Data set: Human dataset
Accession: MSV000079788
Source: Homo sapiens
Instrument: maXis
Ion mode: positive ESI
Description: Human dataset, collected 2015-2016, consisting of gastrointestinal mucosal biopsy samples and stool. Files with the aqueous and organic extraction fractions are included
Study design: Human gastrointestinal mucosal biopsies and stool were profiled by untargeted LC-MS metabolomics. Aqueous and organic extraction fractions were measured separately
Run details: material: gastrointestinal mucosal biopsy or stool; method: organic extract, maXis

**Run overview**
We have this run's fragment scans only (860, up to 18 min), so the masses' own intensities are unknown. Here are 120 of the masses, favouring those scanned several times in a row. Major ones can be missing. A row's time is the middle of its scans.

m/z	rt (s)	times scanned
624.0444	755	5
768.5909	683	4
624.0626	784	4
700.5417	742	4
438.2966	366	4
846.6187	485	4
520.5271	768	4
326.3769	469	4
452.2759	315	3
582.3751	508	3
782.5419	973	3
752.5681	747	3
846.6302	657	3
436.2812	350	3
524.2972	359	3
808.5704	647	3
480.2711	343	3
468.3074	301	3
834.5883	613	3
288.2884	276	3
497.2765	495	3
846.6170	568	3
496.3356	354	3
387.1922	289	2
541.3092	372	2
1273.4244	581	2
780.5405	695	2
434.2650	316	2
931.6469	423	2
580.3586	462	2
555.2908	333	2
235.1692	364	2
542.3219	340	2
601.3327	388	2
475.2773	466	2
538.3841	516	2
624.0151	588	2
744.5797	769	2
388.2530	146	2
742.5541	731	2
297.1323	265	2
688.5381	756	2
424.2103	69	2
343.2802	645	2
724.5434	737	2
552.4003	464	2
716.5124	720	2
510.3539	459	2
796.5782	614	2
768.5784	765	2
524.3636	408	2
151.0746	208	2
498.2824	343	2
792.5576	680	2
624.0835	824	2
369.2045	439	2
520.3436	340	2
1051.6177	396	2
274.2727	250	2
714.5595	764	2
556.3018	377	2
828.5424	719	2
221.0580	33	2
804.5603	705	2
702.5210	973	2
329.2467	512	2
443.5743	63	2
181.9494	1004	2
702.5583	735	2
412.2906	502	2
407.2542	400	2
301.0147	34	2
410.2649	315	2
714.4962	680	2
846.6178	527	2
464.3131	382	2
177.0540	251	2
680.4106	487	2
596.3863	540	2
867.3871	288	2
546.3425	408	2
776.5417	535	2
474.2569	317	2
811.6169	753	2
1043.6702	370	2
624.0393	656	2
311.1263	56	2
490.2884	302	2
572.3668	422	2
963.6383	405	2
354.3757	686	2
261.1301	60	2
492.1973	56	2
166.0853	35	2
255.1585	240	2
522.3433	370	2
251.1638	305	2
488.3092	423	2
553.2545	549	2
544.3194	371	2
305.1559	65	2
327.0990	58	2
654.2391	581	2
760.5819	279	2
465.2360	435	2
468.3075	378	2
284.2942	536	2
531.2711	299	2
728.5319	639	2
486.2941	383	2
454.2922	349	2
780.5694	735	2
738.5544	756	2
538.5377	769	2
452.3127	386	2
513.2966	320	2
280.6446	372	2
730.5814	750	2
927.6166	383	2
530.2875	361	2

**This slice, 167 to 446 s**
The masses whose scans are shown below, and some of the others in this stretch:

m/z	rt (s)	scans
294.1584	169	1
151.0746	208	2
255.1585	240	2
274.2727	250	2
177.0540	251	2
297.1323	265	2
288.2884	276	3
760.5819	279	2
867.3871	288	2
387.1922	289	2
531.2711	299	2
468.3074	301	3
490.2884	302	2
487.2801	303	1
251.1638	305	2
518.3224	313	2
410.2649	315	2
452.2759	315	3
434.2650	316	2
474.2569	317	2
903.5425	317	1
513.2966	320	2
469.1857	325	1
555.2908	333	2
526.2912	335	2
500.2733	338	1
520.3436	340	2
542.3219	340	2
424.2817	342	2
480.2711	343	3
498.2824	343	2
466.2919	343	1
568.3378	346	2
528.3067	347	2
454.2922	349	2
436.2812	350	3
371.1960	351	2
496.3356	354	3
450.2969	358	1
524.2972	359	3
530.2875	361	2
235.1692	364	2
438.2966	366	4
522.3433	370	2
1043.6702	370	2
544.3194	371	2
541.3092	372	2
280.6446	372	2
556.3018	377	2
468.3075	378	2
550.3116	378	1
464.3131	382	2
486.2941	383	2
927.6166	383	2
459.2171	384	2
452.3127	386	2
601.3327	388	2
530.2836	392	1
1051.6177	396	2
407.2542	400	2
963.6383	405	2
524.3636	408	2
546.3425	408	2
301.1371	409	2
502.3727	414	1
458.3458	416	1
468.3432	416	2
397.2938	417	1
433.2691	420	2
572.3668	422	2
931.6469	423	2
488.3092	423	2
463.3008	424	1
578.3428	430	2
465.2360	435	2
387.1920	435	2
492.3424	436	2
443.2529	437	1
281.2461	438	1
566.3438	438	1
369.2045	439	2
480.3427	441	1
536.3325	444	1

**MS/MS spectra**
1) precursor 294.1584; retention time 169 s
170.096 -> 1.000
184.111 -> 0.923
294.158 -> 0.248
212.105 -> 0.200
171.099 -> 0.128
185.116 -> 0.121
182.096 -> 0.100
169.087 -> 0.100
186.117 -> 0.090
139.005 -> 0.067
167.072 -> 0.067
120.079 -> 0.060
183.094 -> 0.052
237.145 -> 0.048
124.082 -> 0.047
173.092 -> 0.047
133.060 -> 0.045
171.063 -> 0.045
C18H19N3O, [M+H]+: ondansetron or an isomer (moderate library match). Cc1nccn1CC1CCc2c(c3ccccc3n2C)C1=O.
Peaks:
  170.096 C12H12N+
  182.096 C13H12N+
  184.111 C13H14N+
  212.105 C14H14NO+ loss of C4H6N2
  294.158 C18H20N3O+ precursor

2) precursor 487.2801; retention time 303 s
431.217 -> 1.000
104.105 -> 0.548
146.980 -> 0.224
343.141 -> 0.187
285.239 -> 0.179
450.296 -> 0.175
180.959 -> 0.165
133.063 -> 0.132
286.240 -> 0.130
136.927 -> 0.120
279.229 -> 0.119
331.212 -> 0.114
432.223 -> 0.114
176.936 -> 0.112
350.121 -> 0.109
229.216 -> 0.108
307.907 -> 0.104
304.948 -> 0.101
Neutral losses: C4H8 to 431.217. By mass alone: 104.105 C5H14NO+. Commonly read as 104.105 (choline), though other structures fit.

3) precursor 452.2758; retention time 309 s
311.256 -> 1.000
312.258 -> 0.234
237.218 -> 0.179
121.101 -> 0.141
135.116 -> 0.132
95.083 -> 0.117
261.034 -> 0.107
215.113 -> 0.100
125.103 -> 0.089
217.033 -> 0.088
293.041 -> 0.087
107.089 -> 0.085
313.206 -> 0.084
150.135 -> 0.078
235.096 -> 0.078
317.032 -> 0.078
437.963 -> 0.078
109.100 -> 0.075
LPE 16:1, C21H42NO7P, [M+H]+; lysophosphatidylethanolamine by its class-specific fragments.
Peaks:
  109.100 C8H13+
  121.101 C9H13+
  135.116 C10H15+
  235.096 C13H15O4+
  311.256 C19H35O3+

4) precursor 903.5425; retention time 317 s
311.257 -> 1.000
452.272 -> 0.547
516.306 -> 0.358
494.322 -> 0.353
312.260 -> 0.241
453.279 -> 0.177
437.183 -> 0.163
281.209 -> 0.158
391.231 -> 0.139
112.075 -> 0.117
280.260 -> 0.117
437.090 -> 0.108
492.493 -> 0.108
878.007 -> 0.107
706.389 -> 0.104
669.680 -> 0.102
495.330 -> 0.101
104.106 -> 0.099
Comes out with scan 3, and the two masses fit one molecule, C21H42NO7P, as [M+H]+ there and [2M+H]+ here. Probably LPE 16:1, C21H42NO7P, as [2M+H]+. This ion alone may not settle the call. (p = 0.82).
Peaks:
  104.106 C5H14NO+
  112.075 C6H10NO+
  280.260 C18H34NO+
  281.209 C17H29O3+
  516.306 C26H47NO7P+

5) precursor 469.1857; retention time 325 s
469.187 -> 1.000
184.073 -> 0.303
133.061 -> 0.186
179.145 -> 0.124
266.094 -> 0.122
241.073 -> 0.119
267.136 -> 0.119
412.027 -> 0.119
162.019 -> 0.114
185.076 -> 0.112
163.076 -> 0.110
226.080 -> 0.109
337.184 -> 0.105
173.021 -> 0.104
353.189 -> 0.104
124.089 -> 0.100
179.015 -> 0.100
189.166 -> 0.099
No confident match or formula.

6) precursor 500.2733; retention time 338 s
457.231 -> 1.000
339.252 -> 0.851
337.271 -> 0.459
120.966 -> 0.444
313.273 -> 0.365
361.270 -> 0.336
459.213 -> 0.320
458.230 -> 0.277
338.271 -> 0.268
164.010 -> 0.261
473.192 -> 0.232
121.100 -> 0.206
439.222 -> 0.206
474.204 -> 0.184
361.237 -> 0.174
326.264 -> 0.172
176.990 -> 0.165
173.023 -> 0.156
Ion formula C23H44NNaO7P+; adduct and structure open. (p = 0.99). Likely class: Glycerophospholipids.
Peaks:
  121.100 C9H13+
  176.990 C3H7NaO5P+
  313.273 C19H37O3+
  326.264 C17H37NNaO3+
  339.252 C20H35O4+
  361.237 C22H33O4+
  361.270 C21H38NaO3+
  439.222 C21H37NaO6P+ loss of C2H7NO
  457.231 C21H39NaO7P+ loss of C2H5N

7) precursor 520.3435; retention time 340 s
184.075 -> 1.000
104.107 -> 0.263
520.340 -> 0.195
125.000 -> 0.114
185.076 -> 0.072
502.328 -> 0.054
Likely formula C26H50NO7P ([M+H]+, ion C26H51NO7P+). (p = 0.98). Likely class: Glycerophospholipids.
Peaks:
  104.107 C5H14NO+
  125.000 C2H6O4P+
  502.328 C26H49NO6P+ loss of H2O
  520.340 C26H51NO7P+ precursor

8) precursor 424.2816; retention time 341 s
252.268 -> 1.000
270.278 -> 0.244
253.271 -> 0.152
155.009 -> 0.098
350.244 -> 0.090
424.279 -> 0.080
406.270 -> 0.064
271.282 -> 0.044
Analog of LPE O-16:1; mass difference -14.0157, -CH2. That gives C20H42NO6P ([M+H]+). Suggests one CH2 fewer (demethylated form or lower homolog). The link is tentative.
Peaks:
  155.009 C3H8O5P+
  252.268 C17H34N+
  270.278 C17H36NO+
  350.244 C17H37NO4P+ loss of C3H6O2
  406.270 C20H41NO5P+ loss of H2O
  424.279 C20H43NO6P+ precursor

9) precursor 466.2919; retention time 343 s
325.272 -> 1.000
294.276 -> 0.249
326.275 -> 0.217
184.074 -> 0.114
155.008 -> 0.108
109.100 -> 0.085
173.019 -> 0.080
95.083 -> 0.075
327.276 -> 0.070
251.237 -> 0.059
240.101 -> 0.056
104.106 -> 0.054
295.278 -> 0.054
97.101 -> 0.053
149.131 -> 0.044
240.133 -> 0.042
Ion formula C22H45NO7P+; adduct and structure open. (p = 1.00). Likely class: Glycerophospholipids.
Peaks:
  97.101 C7H13+
  104.106 C5H14NO+
  109.100 C8H13+
  149.131 C11H17+
  155.008 C3H8O5P+
  173.019 C3H10O6P+
  240.133 C9H23NO4P+
  251.237 C17H31O+
  294.276 C19H36NO+
  325.272 C20H37O3+

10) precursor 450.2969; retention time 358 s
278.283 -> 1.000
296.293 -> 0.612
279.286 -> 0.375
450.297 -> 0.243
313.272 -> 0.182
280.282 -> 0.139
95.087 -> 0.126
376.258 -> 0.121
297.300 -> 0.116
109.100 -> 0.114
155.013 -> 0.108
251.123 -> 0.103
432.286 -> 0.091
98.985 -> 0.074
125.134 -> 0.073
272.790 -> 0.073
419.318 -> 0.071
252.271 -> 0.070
A weak lead: LPE O-17:2, C22H44NO6P, [M+H]+. (p = 0.51).
Peaks:
  109.100 C8H13+
  278.283 C19H36N+
  296.293 C19H38NO+
  313.272 C19H37O3+
  376.258 C19H39NO4P+ loss of C3H6O2
  432.286 C22H43NO5P+ loss of H2O
  450.297 C22H45NO6P+ precursor

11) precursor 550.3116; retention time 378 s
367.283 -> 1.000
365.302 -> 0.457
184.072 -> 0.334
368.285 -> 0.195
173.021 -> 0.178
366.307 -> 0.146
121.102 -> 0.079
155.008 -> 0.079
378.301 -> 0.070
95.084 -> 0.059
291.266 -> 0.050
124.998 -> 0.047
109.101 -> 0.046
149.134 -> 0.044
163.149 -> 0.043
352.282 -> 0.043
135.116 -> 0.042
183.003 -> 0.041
Likely formula C26H48NO9P ([M+H]+, ion C26H49NO9P+). (p = 0.94). Likely class: Glycerophospholipids.
Peaks:
  95.084 C7H11+
  109.101 C8H13+
  124.998 C2H6O4P+
  135.116 C10H15+
  155.008 C3H8O5P+
  173.021 C3H10O6P+
  183.003 C4H8O6P+
  291.266 C20H35O+
  352.282 C21H38NO3+
  365.302 C23H41O3+
  367.283 C22H39O4+
  378.301 C23H40NO3+

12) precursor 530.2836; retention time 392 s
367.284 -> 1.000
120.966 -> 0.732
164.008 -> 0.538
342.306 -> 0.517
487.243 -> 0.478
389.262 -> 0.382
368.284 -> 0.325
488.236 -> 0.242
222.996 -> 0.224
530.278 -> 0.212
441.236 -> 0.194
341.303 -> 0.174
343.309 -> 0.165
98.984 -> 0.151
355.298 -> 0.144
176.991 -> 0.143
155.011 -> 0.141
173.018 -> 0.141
Ion formula C24H46NNaO8P+; adduct and structure open. (p = 0.99).
Peaks:
  164.008 C2H8NNaO4P+
  176.991 C3H7NaO5P+
  222.996 C4H9NaO7P+
  341.303 C21H41O3+
  367.284 C22H39O4+
  389.262 C22H38NaO4+
  487.243 C22H41NaO8P+ loss of C2H5N
  488.236 C21H40NNaO8P+ loss of C3H6
  530.278 C24H46NNaO8P+ precursor

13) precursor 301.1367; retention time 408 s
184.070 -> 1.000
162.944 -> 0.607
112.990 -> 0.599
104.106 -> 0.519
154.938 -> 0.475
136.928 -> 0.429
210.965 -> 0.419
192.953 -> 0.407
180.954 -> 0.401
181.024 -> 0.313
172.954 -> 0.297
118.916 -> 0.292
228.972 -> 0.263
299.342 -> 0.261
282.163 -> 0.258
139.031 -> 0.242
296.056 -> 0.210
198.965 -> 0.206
By mass alone: 104.106 C5H14NO+. Commonly read as 104.106 (choline), though other structures fit.

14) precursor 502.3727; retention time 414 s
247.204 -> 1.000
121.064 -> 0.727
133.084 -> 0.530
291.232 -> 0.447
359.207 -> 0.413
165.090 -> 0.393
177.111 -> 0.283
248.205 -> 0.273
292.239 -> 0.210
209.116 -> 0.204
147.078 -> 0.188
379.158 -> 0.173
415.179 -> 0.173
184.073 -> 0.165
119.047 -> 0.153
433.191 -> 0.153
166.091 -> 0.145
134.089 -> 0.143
Best ion formula, uncertain: C27H52NO7+. (p = 0.89).
Peaks:
  119.047 C8H7O+
  121.064 C8H9O+
  165.090 C10H13O2+
  209.116 C12H17O3+
  247.204 C17H27O+
  359.207 C18H31O7+
Candidates for C27H48O7 [M+NH4]+, with the chance of each:
  CCCCCCCCCc1ccc(OCCOCCOCCOCCOCCOCCO)cc1 0.39
  CCCCCCCCCc1ccccc1OCCOCCOCCOCCOCCOCCO 0.22
  not listed 0.39

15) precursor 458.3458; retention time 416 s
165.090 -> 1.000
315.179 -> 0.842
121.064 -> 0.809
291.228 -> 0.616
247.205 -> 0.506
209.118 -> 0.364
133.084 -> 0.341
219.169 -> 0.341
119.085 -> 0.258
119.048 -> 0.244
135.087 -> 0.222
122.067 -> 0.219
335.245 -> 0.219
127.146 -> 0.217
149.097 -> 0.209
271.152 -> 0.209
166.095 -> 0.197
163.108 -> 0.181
Best ion formula, uncertain: C25H48NO6+.

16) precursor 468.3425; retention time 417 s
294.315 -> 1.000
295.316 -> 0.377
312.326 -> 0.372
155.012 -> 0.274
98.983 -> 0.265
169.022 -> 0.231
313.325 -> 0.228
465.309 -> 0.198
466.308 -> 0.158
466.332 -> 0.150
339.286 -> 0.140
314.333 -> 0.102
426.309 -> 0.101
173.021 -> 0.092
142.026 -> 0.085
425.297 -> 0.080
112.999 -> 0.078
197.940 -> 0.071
Best ion formula, uncertain: C23H51NO6P+. (p = 0.90).
Peaks:
  98.983 H4O4P+
  112.999 CH6O4P+
  142.026 C2H9NO4P+
  173.021 C3H10O6P+
  294.315 C20H40N+
  312.326 C20H42NO+
  339.286 C21H39O3+
  425.297 C21H46O6P+ loss of C2H5N

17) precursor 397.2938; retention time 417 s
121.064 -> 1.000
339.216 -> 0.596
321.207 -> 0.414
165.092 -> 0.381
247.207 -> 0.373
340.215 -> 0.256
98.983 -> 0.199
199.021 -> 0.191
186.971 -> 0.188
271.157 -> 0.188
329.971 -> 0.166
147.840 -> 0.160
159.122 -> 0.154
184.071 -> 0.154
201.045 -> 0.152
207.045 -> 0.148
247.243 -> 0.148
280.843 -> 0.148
Best ion formula, uncertain: C23H41O5+. Much of the strong signal is not assigned to this ion.

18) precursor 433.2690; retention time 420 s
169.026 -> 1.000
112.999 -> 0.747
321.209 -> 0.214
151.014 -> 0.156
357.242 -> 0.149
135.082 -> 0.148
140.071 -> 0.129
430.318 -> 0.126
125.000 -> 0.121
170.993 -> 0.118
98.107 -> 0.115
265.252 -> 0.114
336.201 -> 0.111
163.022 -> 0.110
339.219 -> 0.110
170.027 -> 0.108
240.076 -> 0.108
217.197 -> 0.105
Best ion formula, uncertain: C22H42O6P+. A better scan would help confirm this. (p = 0.77).
Peaks:
  112.999 CH6O4P+
  125.000 C2H6O4P+
  151.014 C4H8O4P+
  169.026 C4H10O5P+
  265.252 C18H33O+
Candidates for C22H41O6P [M+H]+, with the chance of each:
  CCCCCCCCC=CCCCCCCCC(=O)OCC1COP(=O)(OC)O1 0.15
  not listed 0.85

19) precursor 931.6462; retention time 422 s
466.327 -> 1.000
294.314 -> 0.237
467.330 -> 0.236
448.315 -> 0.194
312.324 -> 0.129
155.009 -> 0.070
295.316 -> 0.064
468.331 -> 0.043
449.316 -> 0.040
Best ion formula, uncertain: C46H97N2O12P2+. (p = 0.80).
Peaks:
  294.314 C20H40N+
  312.324 C20H42NO+

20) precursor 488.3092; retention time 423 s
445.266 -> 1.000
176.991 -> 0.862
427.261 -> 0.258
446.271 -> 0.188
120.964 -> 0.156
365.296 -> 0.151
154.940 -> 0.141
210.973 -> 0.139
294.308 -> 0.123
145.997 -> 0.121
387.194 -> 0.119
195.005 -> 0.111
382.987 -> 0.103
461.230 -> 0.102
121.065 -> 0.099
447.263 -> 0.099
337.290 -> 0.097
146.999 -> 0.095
Probably LPE O-18:1, C23H48NO6P, as [M+Na]+. (p = 0.76).
Peaks:
  121.065 C8H9O+
  145.997 C2H6NNaO3P+
  176.991 C3H7NaO5P+
  445.266 C21H43NaO6P+ loss of C2H5N

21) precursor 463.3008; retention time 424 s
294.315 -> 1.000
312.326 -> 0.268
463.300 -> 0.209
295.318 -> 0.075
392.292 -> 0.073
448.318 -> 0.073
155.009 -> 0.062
Best ion formula, uncertain: C25H44NaO6+. This ion alone may not settle the call.

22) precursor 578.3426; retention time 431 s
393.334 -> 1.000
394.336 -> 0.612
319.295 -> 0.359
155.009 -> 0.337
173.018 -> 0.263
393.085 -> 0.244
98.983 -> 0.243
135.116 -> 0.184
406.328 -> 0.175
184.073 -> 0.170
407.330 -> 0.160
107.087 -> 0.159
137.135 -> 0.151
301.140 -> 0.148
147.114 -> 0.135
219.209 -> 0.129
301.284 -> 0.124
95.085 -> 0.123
A weak lead: LPS 22:2, C28H52NO9P, [M+H]+. (p = 0.64).
Peaks:
  95.085 C7H11+
  98.983 H4O4P+
  135.116 C10H15+
  155.009 C3H8O5P+
  219.209 C16H27+
  393.334 C25H45O3+
  406.328 C25H44NO3+

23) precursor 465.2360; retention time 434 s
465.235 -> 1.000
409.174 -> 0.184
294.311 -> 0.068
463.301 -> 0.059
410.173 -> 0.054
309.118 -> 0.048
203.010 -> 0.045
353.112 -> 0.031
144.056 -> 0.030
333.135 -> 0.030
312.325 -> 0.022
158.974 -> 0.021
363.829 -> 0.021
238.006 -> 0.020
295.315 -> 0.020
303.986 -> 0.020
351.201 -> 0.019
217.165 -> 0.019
Best ion formula, uncertain: C25H34N2NaO5+. This ion alone may not settle the call.

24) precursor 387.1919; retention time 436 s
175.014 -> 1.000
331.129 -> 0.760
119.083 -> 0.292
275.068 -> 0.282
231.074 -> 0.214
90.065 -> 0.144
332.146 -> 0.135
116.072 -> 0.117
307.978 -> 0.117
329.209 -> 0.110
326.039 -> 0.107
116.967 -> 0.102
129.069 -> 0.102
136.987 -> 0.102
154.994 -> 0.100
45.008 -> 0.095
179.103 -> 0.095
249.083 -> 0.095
Best ion formula, uncertain: C21H27N2O5+. (p = 0.59).
Peaks:
  129.069 C10H9+
  179.103 C6H15N2O4+
  231.074 C12H11N2O3+
  331.129 C17H19N2O5+ loss of C4H8
  332.146 C18H22NO5+ loss of C3H5N

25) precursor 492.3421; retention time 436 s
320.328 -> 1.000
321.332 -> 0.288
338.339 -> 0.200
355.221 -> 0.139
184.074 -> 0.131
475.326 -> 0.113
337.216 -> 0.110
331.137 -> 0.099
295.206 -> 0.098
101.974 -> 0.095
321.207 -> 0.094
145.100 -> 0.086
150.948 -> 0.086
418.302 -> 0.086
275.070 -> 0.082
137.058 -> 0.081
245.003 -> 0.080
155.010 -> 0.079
Best ion formula, uncertain: C25H51NO6P+. (p = 0.66).
Peaks:
  137.058 C8H9O2+
  145.100 C11H13+
  155.010 C3H8O5P+
  320.328 C22H42N+
  338.339 C22H44NO+
  355.221 C16H36O6P+
  418.302 C22H45NO4P+ loss of C3H6O2

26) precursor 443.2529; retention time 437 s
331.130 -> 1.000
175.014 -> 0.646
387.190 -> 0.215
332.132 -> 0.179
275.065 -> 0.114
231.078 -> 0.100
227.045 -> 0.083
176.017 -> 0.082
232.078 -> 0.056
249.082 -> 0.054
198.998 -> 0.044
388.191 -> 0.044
Best ion formula, uncertain: C25H35N2O5+. A better scan would help confirm this. (p = 0.88).
Peaks:
  227.045 C12H7N2O3+
  231.078 C17H11O+
  275.065 C13H11N2O5+
  331.130 C17H19N2O5+
  387.190 C21H27N2O5+ loss of C4H8

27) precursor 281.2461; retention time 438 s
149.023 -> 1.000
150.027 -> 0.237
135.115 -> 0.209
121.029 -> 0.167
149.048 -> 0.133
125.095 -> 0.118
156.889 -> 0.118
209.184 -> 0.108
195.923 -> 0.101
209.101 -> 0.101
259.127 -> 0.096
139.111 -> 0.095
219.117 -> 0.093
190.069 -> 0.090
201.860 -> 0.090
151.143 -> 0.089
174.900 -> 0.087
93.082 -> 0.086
Best ion formula, uncertain: C18H33O2+. Much of the strong signal is not assigned to this ion.

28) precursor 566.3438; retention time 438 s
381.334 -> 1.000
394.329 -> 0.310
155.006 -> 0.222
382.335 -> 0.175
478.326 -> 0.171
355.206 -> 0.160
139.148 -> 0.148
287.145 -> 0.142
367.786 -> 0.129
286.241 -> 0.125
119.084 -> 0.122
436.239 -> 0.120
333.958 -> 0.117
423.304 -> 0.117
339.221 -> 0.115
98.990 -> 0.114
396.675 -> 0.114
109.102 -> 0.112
Best ion formula, uncertain: C27H53NO9P+. (p = 0.76). Likely class: Glycerophospholipids.
Peaks:
  119.084 C9H11+
  139.148 C10H19+
  287.145 C14H23O6+
  381.334 C24H45O3+
  394.329 C24H44NO3+
  478.326 C24H49NO6P+ loss of C3H4O3

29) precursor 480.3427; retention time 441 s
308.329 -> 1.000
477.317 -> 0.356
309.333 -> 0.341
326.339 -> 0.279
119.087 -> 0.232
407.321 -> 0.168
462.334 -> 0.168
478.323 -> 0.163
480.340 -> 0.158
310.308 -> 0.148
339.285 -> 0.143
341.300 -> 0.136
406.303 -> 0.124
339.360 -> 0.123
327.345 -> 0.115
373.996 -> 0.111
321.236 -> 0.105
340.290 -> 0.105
Best ion formula, uncertain: C24H51NO6P+. A better scan would help confirm this. (p = 0.86).
Peaks:
  308.329 C21H42N+
  310.308 C20H40NO+
  326.339 C21H44NO+
  339.285 C21H39O3+
  339.360 C23H47O+
  406.303 C21H45NO4P+ loss of C3H6O2
  462.334 C24H49NO5P+ loss of H2O
  480.340 C24H51NO6P+ precursor

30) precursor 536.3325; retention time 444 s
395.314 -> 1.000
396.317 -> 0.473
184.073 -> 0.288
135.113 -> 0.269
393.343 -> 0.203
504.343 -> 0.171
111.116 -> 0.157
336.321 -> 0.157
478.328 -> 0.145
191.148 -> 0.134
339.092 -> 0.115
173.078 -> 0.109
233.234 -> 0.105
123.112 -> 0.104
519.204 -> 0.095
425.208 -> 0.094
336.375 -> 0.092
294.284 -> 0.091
Best ion formula, uncertain: C26H51NO8P+. (p = 0.87).
Peaks:
  111.116 C8H15+
  336.321 C22H42NO+
  395.314 C24H43O4+
  478.328 C24H49NO6P+ loss of C2H2O2

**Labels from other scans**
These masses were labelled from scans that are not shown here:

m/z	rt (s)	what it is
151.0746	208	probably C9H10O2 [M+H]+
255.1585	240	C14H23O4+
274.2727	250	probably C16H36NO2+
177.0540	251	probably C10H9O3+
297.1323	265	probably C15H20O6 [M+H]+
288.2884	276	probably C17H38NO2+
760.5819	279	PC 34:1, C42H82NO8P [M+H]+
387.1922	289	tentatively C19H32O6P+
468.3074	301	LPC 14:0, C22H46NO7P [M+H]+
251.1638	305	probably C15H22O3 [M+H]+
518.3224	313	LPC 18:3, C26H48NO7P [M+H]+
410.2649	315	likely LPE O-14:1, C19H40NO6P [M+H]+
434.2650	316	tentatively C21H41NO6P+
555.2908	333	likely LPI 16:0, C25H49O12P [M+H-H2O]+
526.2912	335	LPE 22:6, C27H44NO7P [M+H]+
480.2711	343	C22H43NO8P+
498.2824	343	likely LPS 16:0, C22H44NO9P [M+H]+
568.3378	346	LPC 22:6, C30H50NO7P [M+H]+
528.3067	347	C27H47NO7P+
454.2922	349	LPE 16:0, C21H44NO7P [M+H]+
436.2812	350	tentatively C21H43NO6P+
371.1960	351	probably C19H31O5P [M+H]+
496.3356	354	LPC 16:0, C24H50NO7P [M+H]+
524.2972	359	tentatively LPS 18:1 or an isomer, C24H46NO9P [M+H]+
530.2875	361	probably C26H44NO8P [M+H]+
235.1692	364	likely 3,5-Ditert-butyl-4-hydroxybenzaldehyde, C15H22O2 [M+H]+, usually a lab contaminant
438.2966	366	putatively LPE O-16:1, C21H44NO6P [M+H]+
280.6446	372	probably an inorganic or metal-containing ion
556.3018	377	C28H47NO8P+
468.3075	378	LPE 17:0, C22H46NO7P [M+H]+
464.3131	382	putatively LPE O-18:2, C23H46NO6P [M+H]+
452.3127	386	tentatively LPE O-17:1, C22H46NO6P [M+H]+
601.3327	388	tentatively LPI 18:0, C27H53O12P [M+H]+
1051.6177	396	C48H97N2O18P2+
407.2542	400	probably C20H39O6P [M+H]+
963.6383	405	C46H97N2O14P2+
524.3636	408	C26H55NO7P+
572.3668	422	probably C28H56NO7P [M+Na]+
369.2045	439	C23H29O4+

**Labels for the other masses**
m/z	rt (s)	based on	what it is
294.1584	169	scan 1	tentatively ondansetron or an isomer, C18H19N3O [M+H]+
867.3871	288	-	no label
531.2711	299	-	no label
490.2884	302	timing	probably [M+Na]+ of the molecule that gives 468.3074 (LPC 14:0)
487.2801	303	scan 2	no label
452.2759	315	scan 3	LPE 16:1, C21H42NO7P [M+H]+
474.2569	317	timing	probably [M+Na]+ of the molecule that gives 452.2759 (LPE 16:1)
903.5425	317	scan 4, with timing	probably [2M+H]+ of the molecule that gives 452.2759 (LPE 16:1)
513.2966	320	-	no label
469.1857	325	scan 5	no label
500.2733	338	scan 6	C23H44NNaO7P+
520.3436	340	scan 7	probably C26H50NO7P [M+H]+
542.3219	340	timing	probably [M+Na]+ of the molecule that gives 520.3436 (C26H50NO7P)
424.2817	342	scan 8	probably C20H42NO6P [M+H]+
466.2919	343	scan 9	C22H45NO7P+
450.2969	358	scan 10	tentatively LPE O-17:2, C22H44NO6P [M+H]+
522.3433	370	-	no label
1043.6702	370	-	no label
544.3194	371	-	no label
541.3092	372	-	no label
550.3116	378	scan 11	probably C26H48NO9P [M+H]+
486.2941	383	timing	probably [M+Na]+ of the molecule that gives 464.3131 (putatively LPE O-18:2)
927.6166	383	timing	probably [2M+H]+ of the molecule that gives 464.3131 (putatively LPE O-18:2)
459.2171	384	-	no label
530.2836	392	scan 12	C24H46NNaO8P+
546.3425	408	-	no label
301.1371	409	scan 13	no label
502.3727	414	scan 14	tentatively C27H52NO7+
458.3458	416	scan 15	tentatively C25H48NO6+
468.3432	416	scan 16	tentatively C23H51NO6P+
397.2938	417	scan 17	tentatively C23H41O5+ (the spectrum may be mixed)
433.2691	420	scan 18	tentatively C22H42O6P+
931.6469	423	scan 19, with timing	probably [2M+H]+ of the molecule that gives 488.3092 (likely LPE O-18:1)
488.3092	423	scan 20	likely LPE O-18:1, C23H48NO6P [M+Na]+
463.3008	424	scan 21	tentatively C25H44NaO6+
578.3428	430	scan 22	tentatively LPS 22:2, C28H52NO9P [M+H]+
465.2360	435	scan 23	tentatively C25H34N2NaO5+
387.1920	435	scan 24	tentatively C21H27N2O5+
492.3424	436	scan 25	tentatively C25H51NO6P+
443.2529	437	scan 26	tentatively C25H35N2O5+
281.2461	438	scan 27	tentatively C18H33O2+ (the spectrum may be mixed)
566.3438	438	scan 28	tentatively C27H53NO9P+
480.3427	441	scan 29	tentatively C24H51NO6P+
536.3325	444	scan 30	tentatively C26H51NO8P+

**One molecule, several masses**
- At 301 s, 2 masses probably come from one molecule, LPC 14:0 (C22H46NO7P): 468.3074 [M+H]+ and 490.2884 [M+Na]+.
- At 315 s, 3 masses probably come from one molecule, LPE 16:1 (C21H42NO7P): 452.2759 [M+H]+, 474.2569 [M+Na]+ and 903.5425 [2M+H]+.
- At 340 s, 2 masses probably come from one molecule, C26H50NO7P: 520.3436 [M+H]+ and 542.3219 [M+Na]+.
- At 382 s, 3 masses probably come from one molecule, putatively LPE O-18:2 (C23H46NO6P): 464.3131 [M+H]+, 486.2941 [M+Na]+ and 927.6166 [2M+H]+.
- At 423 s, 2 masses probably come from one molecule, likely LPE O-18:1 (C23H48NO6P): 488.3092 [M+Na]+ and 931.6469 [2M+H]+.